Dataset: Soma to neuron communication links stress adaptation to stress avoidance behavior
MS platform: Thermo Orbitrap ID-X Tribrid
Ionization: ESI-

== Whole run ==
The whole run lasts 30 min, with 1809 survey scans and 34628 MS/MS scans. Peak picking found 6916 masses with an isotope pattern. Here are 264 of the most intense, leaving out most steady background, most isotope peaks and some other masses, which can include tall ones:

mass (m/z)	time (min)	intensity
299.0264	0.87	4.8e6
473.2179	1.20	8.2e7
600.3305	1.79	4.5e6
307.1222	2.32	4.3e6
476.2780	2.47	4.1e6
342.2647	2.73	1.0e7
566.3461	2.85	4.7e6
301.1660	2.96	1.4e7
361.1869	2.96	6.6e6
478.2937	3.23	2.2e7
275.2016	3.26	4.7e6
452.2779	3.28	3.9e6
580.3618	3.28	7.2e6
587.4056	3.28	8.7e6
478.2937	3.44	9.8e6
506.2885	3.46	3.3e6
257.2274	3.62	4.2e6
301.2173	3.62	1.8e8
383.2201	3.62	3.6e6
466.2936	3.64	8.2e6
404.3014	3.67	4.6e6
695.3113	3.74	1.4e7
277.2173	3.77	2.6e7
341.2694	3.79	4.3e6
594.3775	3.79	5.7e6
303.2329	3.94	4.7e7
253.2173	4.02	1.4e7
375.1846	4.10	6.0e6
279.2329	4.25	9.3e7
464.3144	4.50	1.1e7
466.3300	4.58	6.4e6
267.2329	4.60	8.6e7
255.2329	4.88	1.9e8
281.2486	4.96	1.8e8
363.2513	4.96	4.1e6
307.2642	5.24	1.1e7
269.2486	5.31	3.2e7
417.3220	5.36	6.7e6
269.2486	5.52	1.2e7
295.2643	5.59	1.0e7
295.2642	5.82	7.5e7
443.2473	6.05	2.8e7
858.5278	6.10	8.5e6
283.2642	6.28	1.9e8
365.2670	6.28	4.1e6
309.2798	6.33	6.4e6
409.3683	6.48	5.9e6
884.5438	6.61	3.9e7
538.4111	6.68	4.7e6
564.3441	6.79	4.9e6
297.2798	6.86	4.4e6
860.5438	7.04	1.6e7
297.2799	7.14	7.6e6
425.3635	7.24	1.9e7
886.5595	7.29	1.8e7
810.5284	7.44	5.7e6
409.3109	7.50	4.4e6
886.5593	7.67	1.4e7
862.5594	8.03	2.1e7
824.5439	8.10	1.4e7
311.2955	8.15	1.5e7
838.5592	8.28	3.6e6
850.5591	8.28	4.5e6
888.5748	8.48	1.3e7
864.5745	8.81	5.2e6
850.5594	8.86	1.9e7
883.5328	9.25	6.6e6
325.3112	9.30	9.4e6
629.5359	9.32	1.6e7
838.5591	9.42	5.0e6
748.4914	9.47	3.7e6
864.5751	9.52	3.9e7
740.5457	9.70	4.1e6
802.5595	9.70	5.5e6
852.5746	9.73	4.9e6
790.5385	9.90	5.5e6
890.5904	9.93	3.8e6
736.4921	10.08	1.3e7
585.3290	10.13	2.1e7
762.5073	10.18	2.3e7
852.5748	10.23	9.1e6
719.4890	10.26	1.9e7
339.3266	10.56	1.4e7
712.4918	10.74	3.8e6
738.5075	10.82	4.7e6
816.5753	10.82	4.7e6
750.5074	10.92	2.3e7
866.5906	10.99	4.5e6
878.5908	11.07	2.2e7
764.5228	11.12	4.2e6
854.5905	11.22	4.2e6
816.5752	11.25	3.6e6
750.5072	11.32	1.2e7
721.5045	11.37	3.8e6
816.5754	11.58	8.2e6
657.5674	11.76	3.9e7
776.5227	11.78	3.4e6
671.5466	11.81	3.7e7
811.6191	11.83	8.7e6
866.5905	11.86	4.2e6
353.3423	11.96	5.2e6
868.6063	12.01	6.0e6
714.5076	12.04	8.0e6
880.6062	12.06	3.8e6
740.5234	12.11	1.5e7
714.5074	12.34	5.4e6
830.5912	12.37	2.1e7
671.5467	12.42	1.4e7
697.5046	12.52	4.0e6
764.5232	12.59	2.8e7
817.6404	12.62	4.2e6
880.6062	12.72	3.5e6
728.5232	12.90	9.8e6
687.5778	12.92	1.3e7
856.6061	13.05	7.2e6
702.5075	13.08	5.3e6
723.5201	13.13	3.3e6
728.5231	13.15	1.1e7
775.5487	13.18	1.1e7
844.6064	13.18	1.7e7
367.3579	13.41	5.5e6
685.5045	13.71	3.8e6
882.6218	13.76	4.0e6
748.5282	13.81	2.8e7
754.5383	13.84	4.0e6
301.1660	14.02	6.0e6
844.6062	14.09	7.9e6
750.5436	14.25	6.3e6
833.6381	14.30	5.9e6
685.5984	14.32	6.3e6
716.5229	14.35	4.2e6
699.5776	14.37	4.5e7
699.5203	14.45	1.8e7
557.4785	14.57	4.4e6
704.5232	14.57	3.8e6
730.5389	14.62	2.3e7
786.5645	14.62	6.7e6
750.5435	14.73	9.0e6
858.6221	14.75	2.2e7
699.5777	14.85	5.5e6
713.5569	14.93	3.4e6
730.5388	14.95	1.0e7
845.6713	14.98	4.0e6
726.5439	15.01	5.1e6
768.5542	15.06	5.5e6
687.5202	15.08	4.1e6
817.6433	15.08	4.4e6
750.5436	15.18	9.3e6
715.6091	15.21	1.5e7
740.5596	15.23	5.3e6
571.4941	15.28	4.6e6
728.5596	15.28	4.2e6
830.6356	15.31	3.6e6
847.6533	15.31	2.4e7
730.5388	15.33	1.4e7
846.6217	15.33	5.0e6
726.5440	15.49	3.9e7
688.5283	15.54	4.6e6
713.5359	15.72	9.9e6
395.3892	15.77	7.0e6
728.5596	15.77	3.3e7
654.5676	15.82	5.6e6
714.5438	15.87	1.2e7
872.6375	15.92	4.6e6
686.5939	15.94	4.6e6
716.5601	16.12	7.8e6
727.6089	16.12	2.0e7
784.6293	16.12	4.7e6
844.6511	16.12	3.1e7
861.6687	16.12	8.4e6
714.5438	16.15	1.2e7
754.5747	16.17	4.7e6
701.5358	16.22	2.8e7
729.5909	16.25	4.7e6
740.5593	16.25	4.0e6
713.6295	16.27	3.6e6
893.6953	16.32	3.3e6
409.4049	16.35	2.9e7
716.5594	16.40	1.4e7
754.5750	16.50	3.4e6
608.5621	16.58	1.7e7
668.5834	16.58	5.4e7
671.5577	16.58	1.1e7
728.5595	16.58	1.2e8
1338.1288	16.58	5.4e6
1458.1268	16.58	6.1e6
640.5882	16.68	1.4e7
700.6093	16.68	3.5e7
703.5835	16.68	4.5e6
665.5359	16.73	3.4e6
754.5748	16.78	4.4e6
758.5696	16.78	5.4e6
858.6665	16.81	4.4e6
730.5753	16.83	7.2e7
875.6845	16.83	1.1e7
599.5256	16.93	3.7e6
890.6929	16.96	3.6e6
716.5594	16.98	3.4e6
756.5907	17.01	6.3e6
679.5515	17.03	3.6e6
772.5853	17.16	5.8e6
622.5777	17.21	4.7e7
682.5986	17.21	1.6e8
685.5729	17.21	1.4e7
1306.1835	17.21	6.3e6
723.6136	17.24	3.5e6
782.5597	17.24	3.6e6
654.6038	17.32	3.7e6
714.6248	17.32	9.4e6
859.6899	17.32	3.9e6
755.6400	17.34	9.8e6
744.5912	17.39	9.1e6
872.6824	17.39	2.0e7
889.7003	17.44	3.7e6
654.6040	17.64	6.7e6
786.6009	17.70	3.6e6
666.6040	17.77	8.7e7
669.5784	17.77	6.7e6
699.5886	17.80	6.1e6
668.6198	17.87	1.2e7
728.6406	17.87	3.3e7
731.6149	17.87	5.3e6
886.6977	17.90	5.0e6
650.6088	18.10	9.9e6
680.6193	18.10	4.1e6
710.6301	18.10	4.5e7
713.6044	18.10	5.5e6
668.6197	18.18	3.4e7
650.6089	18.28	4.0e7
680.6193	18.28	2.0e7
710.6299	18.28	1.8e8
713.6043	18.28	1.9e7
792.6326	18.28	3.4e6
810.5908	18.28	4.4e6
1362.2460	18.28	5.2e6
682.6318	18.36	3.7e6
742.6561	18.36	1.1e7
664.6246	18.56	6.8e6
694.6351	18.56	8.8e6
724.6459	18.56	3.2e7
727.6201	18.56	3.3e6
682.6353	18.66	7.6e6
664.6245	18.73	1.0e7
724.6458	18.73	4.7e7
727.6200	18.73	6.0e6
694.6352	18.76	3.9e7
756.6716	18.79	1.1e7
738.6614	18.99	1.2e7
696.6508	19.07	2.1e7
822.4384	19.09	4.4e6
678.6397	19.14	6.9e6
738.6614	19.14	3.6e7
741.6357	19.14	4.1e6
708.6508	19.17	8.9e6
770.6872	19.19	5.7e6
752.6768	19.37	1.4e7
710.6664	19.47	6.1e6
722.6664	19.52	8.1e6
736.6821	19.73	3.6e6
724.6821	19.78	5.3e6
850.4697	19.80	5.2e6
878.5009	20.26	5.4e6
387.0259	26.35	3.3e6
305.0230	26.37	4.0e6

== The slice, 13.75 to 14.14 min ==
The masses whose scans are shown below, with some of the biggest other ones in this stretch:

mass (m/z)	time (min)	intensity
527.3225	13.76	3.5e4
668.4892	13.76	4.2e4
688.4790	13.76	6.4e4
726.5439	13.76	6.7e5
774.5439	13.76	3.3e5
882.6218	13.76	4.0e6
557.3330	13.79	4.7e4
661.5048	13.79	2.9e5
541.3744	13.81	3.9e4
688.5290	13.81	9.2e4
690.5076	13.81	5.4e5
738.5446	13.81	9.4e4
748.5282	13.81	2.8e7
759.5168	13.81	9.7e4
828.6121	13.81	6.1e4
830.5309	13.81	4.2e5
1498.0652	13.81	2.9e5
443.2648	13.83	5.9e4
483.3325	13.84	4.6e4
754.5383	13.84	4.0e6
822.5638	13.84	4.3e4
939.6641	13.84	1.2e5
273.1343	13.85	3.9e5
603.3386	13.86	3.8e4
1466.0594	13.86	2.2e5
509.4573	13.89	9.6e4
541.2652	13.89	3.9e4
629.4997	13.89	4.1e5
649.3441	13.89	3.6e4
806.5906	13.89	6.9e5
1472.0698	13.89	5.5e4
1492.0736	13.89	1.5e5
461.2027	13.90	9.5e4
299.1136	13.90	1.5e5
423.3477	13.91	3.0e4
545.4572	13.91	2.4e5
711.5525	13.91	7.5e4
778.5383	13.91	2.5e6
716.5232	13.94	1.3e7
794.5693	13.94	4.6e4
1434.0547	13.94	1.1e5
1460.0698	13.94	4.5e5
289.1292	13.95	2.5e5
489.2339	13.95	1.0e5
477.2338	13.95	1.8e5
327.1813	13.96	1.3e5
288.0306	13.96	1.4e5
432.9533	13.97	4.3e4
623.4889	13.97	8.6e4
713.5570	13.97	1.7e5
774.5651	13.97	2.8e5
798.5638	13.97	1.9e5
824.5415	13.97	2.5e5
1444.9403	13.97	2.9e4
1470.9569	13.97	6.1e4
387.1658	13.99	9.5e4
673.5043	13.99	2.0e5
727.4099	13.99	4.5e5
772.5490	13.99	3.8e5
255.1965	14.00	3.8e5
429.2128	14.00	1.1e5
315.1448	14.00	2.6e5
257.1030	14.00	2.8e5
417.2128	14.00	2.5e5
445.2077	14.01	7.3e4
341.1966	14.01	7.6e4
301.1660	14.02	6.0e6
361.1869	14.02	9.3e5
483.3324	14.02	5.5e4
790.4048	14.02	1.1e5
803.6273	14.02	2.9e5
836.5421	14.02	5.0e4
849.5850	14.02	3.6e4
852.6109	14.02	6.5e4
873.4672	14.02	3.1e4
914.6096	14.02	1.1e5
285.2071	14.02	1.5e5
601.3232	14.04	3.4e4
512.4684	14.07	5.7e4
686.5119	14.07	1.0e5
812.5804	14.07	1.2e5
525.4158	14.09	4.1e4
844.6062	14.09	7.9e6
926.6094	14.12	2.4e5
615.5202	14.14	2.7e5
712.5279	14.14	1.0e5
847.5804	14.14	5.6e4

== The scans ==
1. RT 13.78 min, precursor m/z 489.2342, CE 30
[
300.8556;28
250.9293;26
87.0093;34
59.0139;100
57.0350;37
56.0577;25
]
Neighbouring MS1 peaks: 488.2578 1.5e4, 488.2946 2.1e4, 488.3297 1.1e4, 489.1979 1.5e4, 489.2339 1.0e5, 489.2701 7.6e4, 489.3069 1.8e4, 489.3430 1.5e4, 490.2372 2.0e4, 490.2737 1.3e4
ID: Best ion formula, uncertain: C23H37O11-. This scan alone may not settle the call. The spectrum may be mixed.
Annotated peaks: m/z 87.0093 C3H3O3-; m/z 59.0139 C2H3O2-; m/z 57.0350 C3H5O-

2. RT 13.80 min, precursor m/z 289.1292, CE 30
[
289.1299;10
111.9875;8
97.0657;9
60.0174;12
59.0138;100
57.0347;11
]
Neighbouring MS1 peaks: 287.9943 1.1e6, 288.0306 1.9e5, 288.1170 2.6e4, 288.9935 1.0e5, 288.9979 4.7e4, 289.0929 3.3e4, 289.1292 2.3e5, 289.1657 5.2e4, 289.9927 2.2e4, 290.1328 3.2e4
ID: Composition C13H21O7-; not identified further. This scan alone may not settle the call. The spectrum may be mixed.
Annotated peaks: m/z 289.1299 C13H21O7- precursor; m/z 97.0657 C6H9O-; m/z 59.0138 C2H3O2-; m/z 57.0347 C3H5O-

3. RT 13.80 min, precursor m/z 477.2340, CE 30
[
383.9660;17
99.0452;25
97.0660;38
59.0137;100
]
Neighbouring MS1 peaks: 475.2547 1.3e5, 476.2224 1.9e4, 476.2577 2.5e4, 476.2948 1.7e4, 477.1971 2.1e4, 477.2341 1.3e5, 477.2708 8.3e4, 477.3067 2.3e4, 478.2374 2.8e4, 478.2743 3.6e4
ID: Best ion formula, uncertain: C22H37O11-.
Annotated peaks: m/z 99.0452 C5H7O2-; m/z 97.0660 C6H9O-; m/z 59.0137 C2H3O2-

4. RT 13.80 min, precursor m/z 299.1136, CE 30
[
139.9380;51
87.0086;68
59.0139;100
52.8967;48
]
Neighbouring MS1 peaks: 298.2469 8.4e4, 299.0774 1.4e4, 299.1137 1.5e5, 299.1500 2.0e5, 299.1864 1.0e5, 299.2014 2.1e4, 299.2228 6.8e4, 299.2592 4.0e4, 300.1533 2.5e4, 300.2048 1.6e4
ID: Best ion formula, uncertain: C14H19O7-. The spectrum may be mixed.
Annotated peaks: m/z 87.0086 C3H3O3-; m/z 59.0139 C2H3O2-

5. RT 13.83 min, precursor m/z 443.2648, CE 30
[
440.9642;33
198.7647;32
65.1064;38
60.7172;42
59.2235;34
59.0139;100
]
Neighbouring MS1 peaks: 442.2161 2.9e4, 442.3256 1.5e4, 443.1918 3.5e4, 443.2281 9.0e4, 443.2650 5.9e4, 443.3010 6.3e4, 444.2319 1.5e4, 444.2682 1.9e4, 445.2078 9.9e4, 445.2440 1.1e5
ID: Best ion formula, uncertain: C23H39O8-. This ion alone may not settle the call. Some main peaks are unassigned, so the spectrum may be mixed. The spectrum may be mixed.

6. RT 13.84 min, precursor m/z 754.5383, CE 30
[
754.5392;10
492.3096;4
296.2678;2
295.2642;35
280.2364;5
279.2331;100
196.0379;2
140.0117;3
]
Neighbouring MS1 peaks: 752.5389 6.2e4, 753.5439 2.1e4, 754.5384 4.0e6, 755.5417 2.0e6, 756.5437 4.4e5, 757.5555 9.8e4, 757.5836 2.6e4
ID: Level 3: PE 18:2_19:1 | C42H78NO8P | [M-H]-.
Annotated peaks: m/z 754.5392 C42H77NO8P- precursor; m/z 492.3096 C24H47NO7P-; m/z 295.2642 C19H35O2-; m/z 279.2331 C18H31O2-

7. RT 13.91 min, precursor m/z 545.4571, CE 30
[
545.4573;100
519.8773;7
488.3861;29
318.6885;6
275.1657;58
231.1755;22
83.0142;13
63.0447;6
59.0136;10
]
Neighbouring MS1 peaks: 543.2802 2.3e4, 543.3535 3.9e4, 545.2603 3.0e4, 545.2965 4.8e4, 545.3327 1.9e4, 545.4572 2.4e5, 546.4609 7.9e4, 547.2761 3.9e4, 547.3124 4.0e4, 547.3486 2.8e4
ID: Composition C35H61O4-; not identified further.
Annotated peaks: m/z 545.4573 C35H61O4- precursor; m/z 488.3861 C31H52O4-•; m/z 275.1657 C17H23O3-; m/z 231.1755 C16H23O-; m/z 83.0142 C4H3O2-; m/z 63.0447 C2H7O2-; m/z 59.0136 C2H3O2-

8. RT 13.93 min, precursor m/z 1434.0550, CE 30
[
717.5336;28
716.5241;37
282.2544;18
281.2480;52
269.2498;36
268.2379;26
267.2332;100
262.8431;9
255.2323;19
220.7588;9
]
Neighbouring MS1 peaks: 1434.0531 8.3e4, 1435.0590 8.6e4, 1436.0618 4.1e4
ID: Composition C78H151N2O16P2-; not identified further. This ion alone may not settle the call.
Annotated peaks: m/z 281.2480 C18H33O2-; m/z 267.2332 C17H31O2-; m/z 255.2323 C16H31O2-

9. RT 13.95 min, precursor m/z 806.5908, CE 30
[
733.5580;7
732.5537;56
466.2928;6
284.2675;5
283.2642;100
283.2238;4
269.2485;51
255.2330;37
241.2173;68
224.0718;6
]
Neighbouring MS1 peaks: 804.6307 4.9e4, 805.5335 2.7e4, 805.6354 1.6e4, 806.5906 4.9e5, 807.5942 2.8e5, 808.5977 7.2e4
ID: Level 3: PC 33:0 | C41H82NO8P | [M+CH3COO]-.
Annotated peaks: m/z 732.5537 C40H79NO8P- loss of C3H6O2; m/z 466.2928 C22H45NO7P-; m/z 283.2642 C18H35O2-; m/z 269.2485 C17H33O2-; m/z 255.2330 C16H31O2-; m/z 241.2173 C15H29O2-; m/z 224.0718 C14H10NO2-

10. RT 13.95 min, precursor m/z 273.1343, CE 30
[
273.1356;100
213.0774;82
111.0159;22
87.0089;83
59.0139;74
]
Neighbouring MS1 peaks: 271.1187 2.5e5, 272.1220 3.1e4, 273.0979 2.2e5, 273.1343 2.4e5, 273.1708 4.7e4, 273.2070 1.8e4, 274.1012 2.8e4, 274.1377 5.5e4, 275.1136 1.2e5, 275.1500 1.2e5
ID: Composition C13H21O6-; not identified further.
Annotated peaks: m/z 273.1356 C13H21O6- precursor; m/z 213.0774 C10H13O5- loss of C3H8O; m/z 87.0089 C3H3O3-; m/z 59.0139 C2H3O2-

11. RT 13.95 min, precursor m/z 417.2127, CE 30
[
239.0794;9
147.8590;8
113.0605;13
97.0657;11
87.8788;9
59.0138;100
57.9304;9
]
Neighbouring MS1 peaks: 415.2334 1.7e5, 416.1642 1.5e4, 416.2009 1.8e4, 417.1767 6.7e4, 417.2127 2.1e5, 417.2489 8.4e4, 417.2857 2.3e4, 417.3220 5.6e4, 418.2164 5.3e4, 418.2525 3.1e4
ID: Composition C20H33O9-; not identified further.
Annotated peaks: m/z 113.0605 C6H9O2-; m/z 97.0657 C6H9O-; m/z 59.0138 C2H3O2-

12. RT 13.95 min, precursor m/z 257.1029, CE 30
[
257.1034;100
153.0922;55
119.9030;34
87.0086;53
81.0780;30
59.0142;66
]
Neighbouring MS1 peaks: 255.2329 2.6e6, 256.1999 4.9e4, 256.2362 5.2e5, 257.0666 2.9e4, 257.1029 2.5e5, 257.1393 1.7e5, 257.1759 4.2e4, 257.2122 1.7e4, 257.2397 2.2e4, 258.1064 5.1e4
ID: Composition C12H17O6-; not identified further.
Annotated peaks: m/z 257.1034 C12H17O6- precursor; m/z 153.0922 C9H13O2-; m/z 87.0086 C3H3O3-; m/z 59.0142 C2H3O2-

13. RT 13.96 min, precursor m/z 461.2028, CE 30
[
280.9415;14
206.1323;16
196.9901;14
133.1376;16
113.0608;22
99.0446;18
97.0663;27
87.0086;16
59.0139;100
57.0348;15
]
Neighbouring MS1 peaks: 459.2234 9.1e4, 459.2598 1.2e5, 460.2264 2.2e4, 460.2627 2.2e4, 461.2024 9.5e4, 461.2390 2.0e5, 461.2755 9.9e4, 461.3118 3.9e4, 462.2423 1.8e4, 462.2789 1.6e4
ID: Composition C21H33O11-; not identified further.
Annotated peaks: m/z 113.0608 C6H9O2-; m/z 99.0446 C5H7O2-; m/z 97.0663 C6H9O-; m/z 87.0086 C3H3O3-; m/z 59.0139 C2H3O2-; m/z 57.0348 C3H5O-

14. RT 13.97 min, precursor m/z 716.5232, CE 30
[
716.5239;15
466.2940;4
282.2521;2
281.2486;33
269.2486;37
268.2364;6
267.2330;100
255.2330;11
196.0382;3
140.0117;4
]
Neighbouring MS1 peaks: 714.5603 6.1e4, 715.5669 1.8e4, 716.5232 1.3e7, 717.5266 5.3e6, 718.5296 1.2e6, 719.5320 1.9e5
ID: Fragments are those of a phosphatidylethanolamine. Mass fits PE 17:0_17:1, C39H76NO8P, as [M-H]-.
Annotated peaks: m/z 716.5239 C39H75NO8P- precursor; m/z 466.2940 C22H45NO7P-; m/z 281.2486 C18H33O2-; m/z 269.2486 C17H33O2-; m/z 267.2330 C17H31O2-; m/z 255.2330 C16H31O2-; m/z 140.0117 C2H7NO4P-

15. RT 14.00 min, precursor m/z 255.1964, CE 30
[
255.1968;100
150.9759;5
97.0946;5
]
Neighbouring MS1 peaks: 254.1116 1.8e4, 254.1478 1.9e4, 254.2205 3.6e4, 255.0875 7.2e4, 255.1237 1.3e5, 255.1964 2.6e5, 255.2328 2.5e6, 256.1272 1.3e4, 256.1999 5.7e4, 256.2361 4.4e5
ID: Composition C15H27O3-; not identified further. This scan alone may not settle the call. The spectrum may be mixed.

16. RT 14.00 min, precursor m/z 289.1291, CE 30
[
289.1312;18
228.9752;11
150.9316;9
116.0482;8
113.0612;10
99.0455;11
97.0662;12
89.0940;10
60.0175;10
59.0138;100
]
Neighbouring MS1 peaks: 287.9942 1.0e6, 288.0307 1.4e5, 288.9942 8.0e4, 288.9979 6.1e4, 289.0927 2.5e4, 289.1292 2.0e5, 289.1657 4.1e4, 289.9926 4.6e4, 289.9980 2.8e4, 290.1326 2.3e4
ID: Best ion formula, uncertain: C13H21O7-. The spectrum may be mixed.
Annotated peaks: m/z 289.1312 C13H21O7- precursor; m/z 113.0612 C6H9O2-; m/z 99.0455 C5H7O2-; m/z 97.0662 C6H9O-; m/z 59.0138 C2H3O2-

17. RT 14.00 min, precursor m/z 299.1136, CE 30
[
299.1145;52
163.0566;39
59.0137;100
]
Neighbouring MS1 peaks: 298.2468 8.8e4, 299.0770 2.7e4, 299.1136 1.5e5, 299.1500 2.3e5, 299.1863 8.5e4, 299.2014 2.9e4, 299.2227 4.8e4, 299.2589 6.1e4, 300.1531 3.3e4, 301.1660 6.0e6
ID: Composition C14H19O7-; not identified further. This scan alone may not settle the call. The spectrum may be mixed.
Annotated peaks: m/z 299.1145 C14H19O7- precursor; m/z 59.0137 C2H3O2-

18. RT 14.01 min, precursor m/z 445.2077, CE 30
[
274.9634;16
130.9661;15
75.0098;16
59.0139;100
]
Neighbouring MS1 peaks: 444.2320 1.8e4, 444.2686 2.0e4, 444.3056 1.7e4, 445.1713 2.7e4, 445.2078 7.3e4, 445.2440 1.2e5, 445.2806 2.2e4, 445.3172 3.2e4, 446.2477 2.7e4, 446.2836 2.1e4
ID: Best ion formula, uncertain: C21H33O10-. This scan alone may not settle the call. The spectrum may be mixed.
Annotated peaks: m/z 59.0139 C2H3O2-

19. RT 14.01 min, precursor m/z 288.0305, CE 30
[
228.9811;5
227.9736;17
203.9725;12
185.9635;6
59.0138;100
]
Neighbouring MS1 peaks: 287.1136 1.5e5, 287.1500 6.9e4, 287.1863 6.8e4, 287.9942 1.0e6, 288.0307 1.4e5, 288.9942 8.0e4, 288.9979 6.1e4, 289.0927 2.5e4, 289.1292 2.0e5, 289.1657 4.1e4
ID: Tentative formulas, best first: C11H12Cl2N3O2- 0.10. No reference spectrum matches. The spectrum may be mixed.

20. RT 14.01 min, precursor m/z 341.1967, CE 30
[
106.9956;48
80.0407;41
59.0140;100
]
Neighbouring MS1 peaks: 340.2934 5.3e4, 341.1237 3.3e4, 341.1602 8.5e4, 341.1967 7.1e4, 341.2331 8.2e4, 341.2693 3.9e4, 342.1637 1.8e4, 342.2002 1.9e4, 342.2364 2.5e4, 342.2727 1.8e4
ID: Best ion formula, uncertain: C18H29O6-. The spectrum may be mixed.
Annotated peaks: m/z 59.0140 C2H3O2-

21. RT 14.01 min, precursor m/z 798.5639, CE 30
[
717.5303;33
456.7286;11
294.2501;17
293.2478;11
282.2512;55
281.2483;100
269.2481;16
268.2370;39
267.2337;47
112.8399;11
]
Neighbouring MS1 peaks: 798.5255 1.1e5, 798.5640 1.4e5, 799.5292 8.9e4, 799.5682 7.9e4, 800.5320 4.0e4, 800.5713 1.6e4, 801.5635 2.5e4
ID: Best ion formula, uncertain: C44H81NO9P-. This ion alone may not settle the call.

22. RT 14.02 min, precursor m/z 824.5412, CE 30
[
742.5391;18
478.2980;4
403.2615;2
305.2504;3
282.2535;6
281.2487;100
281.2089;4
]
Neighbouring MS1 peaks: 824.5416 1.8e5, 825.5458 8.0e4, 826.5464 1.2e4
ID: Best ion formula, uncertain: C43H80NNaO10P-. This ion alone may not settle the call.
Annotated peaks: m/z 281.2487 C18H33O2-

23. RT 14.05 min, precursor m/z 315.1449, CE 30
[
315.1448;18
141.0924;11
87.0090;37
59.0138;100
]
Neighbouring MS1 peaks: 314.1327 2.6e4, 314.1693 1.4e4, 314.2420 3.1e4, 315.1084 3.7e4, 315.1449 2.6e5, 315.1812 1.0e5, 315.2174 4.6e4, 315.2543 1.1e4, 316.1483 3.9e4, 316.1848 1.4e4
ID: Best ion formula, uncertain: C15H23O7-.
Annotated peaks: m/z 315.1448 C15H23O7- precursor; m/z 141.0924 C8H13O2-; m/z 87.0090 C3H3O3-; m/z 59.0138 C2H3O2-

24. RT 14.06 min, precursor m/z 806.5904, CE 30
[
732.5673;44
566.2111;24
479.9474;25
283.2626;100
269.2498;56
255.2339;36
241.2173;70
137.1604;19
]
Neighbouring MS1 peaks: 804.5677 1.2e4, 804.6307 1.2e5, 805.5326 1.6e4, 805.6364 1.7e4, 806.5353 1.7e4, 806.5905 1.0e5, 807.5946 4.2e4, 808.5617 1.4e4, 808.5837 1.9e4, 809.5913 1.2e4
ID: C43H85NO10P-; most likely C41H82NO8P as [M+CH3COO]-. No structure assigned.

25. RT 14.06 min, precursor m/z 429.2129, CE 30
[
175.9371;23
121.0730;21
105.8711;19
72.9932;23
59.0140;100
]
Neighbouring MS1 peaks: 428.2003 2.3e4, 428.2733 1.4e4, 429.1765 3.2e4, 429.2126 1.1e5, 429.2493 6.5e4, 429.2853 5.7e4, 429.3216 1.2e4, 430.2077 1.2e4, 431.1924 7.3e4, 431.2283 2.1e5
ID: Best ion formula, uncertain: C21H33O9-. This scan alone may not settle the call. The spectrum may be mixed.
Annotated peaks: m/z 72.9932 C2HO3-; m/z 59.0140 C2H3O2-

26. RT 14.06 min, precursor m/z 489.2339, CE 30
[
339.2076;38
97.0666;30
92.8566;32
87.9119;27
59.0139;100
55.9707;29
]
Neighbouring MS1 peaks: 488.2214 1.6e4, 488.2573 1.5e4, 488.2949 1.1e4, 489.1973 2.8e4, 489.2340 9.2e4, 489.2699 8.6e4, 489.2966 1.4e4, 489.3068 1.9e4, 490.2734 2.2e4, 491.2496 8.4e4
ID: Best ion formula, uncertain: C23H37O11-. This scan alone may not settle the call. The spectrum may be mixed.
Annotated peaks: m/z 97.0666 C6H9O-; m/z 59.0139 C2H3O2-

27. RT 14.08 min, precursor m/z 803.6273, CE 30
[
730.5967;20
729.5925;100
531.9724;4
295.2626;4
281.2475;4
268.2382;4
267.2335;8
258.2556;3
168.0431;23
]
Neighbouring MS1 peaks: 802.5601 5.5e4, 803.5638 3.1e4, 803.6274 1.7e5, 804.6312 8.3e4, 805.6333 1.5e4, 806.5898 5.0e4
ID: C44H88N2O8P-; most likely C42H85N2O6P as [M+CH3COO]-. No structure assigned. Likely class: Sphingolipids.
Annotated peaks: m/z 729.5925 C41H82N2O6P- loss of C3H6O2; m/z 267.2335 C17H31O2-; m/z 168.0431 C4H11NO4P-

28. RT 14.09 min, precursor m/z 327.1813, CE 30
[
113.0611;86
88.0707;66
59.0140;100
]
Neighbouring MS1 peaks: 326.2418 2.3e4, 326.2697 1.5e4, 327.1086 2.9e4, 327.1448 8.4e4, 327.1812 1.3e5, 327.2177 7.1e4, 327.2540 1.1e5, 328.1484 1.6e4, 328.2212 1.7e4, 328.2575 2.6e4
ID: Best ion formula, uncertain: C17H27O6-. The spectrum may be mixed.
Annotated peaks: m/z 113.0611 C6H9O2-; m/z 59.0140 C2H3O2-

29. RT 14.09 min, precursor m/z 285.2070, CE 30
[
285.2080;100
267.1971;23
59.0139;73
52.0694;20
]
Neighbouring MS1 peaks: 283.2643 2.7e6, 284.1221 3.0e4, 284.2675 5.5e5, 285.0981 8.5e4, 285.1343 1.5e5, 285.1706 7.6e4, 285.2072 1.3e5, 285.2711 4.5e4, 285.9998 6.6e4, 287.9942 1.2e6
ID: C16H29O4-; most likely C16H30O4 as [M-H]-. No structure assigned. The spectrum may be mixed.
Annotated peaks: m/z 285.2080 C16H29O4- precursor; m/z 267.1971 C16H27O3- loss of H2O; m/z 59.0139 C2H3O2-

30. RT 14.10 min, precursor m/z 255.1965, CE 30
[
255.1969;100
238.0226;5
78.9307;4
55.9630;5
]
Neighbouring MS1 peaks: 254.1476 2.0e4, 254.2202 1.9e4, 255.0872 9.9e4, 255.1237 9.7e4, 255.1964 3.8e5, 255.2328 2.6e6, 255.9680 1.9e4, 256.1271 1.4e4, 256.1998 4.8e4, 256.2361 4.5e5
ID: Best ion formula, uncertain: C15H27O3-. This scan alone may not settle the call. The spectrum may be mixed.

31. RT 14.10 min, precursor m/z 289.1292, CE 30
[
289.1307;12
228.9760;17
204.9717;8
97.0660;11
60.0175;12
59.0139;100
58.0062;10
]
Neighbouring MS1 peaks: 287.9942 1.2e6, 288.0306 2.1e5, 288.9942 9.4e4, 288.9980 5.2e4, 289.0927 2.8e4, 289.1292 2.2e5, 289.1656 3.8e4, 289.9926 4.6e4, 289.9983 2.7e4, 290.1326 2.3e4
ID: Composition C13H21O7-; not identified further. This scan alone may not settle the call. The spectrum may be mixed.
Annotated peaks: m/z 289.1307 C13H21O7- precursor; m/z 97.0660 C6H9O-; m/z 59.0139 C2H3O2-

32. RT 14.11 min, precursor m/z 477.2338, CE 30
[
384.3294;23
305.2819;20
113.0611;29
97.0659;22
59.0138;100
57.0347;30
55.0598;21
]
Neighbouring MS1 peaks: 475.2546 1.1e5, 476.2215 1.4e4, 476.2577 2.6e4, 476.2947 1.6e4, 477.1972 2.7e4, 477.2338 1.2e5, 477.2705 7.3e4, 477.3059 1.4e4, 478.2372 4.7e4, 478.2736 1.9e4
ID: Best ion formula, uncertain: C22H37O11-.
Annotated peaks: m/z 113.0611 C6H9O2-; m/z 97.0659 C6H9O-; m/z 59.0138 C2H3O2-; m/z 57.0347 C3H5O-

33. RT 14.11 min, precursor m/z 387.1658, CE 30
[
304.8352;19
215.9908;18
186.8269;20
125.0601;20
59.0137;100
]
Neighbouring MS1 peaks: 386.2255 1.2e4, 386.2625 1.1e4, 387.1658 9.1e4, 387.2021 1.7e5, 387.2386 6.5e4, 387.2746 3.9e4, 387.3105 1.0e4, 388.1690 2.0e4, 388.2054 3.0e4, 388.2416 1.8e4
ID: Best ion formula, uncertain: C18H27O9-. The spectrum may be mixed.
Annotated peaks: m/z 215.9908 C7H4O8-•; m/z 125.0601 C7H9O2-; m/z 59.0137 C2H3O2-

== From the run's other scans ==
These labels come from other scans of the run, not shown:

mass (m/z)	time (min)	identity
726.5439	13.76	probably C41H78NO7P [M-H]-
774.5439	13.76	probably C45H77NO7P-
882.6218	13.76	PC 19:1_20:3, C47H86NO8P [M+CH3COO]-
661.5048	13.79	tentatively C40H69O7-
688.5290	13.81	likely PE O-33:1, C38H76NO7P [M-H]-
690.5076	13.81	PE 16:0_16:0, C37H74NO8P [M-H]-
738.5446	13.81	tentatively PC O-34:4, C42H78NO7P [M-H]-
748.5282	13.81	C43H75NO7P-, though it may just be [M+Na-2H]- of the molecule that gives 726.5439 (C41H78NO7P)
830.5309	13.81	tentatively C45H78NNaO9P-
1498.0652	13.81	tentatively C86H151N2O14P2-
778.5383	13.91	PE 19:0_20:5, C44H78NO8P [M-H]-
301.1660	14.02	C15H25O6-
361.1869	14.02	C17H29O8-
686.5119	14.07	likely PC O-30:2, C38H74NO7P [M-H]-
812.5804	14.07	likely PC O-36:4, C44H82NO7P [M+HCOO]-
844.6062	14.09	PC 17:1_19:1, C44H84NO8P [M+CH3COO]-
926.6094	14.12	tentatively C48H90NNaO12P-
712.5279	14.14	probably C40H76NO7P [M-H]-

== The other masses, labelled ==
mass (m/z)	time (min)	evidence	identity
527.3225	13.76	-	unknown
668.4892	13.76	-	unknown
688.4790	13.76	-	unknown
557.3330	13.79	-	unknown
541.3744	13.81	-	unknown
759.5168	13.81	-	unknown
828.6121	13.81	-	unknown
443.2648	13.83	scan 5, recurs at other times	tentatively C23H39O8- (the spectrum may be mixed) (perhaps background, or a peak's tail)
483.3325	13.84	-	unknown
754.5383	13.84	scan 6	PE 18:2_19:1, C42H78NO8P [M-H]-
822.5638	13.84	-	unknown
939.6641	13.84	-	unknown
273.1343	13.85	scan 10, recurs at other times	C13H21O6- (perhaps background, or a peak's tail)
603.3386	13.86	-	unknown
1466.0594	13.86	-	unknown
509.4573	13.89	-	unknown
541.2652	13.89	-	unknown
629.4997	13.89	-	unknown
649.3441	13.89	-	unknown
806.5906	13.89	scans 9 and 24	PC 33:0, C41H82NO8P [M+CH3COO]-
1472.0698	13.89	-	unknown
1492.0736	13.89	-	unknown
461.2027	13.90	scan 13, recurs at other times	C21H33O11- (perhaps background, or a peak's tail)
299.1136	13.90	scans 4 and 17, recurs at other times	tentatively C14H19O7- (the spectrum may be mixed) (perhaps background, or a peak's tail)
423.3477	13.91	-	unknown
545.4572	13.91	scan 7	C35H61O4-
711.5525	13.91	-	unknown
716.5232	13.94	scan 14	PE 17:0_17:1, C39H76NO8P [M-H]-
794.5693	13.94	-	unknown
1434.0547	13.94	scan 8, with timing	probably [2M-H]- of the molecule that gives 716.5232 (PE 17:0_17:1)
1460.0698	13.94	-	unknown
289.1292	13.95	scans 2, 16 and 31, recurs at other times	probably C13H21O7- (the spectrum may be mixed) (perhaps background, or a peak's tail)
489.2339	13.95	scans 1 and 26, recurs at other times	tentatively C23H37O11- (the spectrum may be mixed) (perhaps background, or a peak's tail)
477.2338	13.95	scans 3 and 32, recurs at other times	tentatively C22H37O11- (perhaps background, or a peak's tail)
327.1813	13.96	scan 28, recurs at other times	tentatively C17H27O6- (the spectrum may be mixed) (perhaps background, or a peak's tail)
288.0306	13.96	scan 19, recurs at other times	unknown (perhaps background, or a peak's tail)
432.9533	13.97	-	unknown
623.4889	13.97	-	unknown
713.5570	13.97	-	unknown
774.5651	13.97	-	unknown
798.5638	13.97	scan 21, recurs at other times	tentatively C44H81NO9P- (perhaps background, or a peak's tail)
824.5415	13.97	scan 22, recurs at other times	tentatively C43H80NNaO10P- (perhaps background, or a peak's tail)
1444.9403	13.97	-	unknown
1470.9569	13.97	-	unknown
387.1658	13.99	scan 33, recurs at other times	tentatively C18H27O9- (the spectrum may be mixed) (perhaps background, or a peak's tail)
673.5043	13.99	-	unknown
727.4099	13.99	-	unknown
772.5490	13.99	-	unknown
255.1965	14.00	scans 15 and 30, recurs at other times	probably C15H27O3- (the spectrum may be mixed) (perhaps background, or a peak's tail)
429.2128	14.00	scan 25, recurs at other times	tentatively C21H33O9- (the spectrum may be mixed) (perhaps background, or a peak's tail)
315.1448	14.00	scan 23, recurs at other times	tentatively C15H23O7- (perhaps background, or a peak's tail)
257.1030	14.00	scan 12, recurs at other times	C12H17O6- (perhaps background, or a peak's tail)
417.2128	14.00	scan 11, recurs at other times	C20H33O9- (perhaps background, or a peak's tail)
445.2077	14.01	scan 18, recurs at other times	tentatively C21H33O10- (the spectrum may be mixed) (perhaps background, or a peak's tail)
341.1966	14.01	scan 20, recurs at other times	tentatively C18H29O6- (the spectrum may be mixed) (perhaps background, or a peak's tail)
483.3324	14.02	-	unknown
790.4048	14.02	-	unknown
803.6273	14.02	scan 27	probably C42H85N2O6P [M+CH3COO]-
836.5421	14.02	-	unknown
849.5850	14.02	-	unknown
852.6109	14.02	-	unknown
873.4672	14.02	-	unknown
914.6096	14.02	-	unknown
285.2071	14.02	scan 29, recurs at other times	probably C16H30O4 [M-H]- (the spectrum may be mixed) (perhaps background, or a peak's tail)
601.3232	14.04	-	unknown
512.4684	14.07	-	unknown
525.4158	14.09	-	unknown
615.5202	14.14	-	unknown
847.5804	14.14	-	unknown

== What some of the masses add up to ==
- At 13.94 min, 2 masses probably come from one molecule, PE 17:0_17:1 (C39H76NO8P): 716.5232 [M-H]- and 1434.0547 [2M-H]-.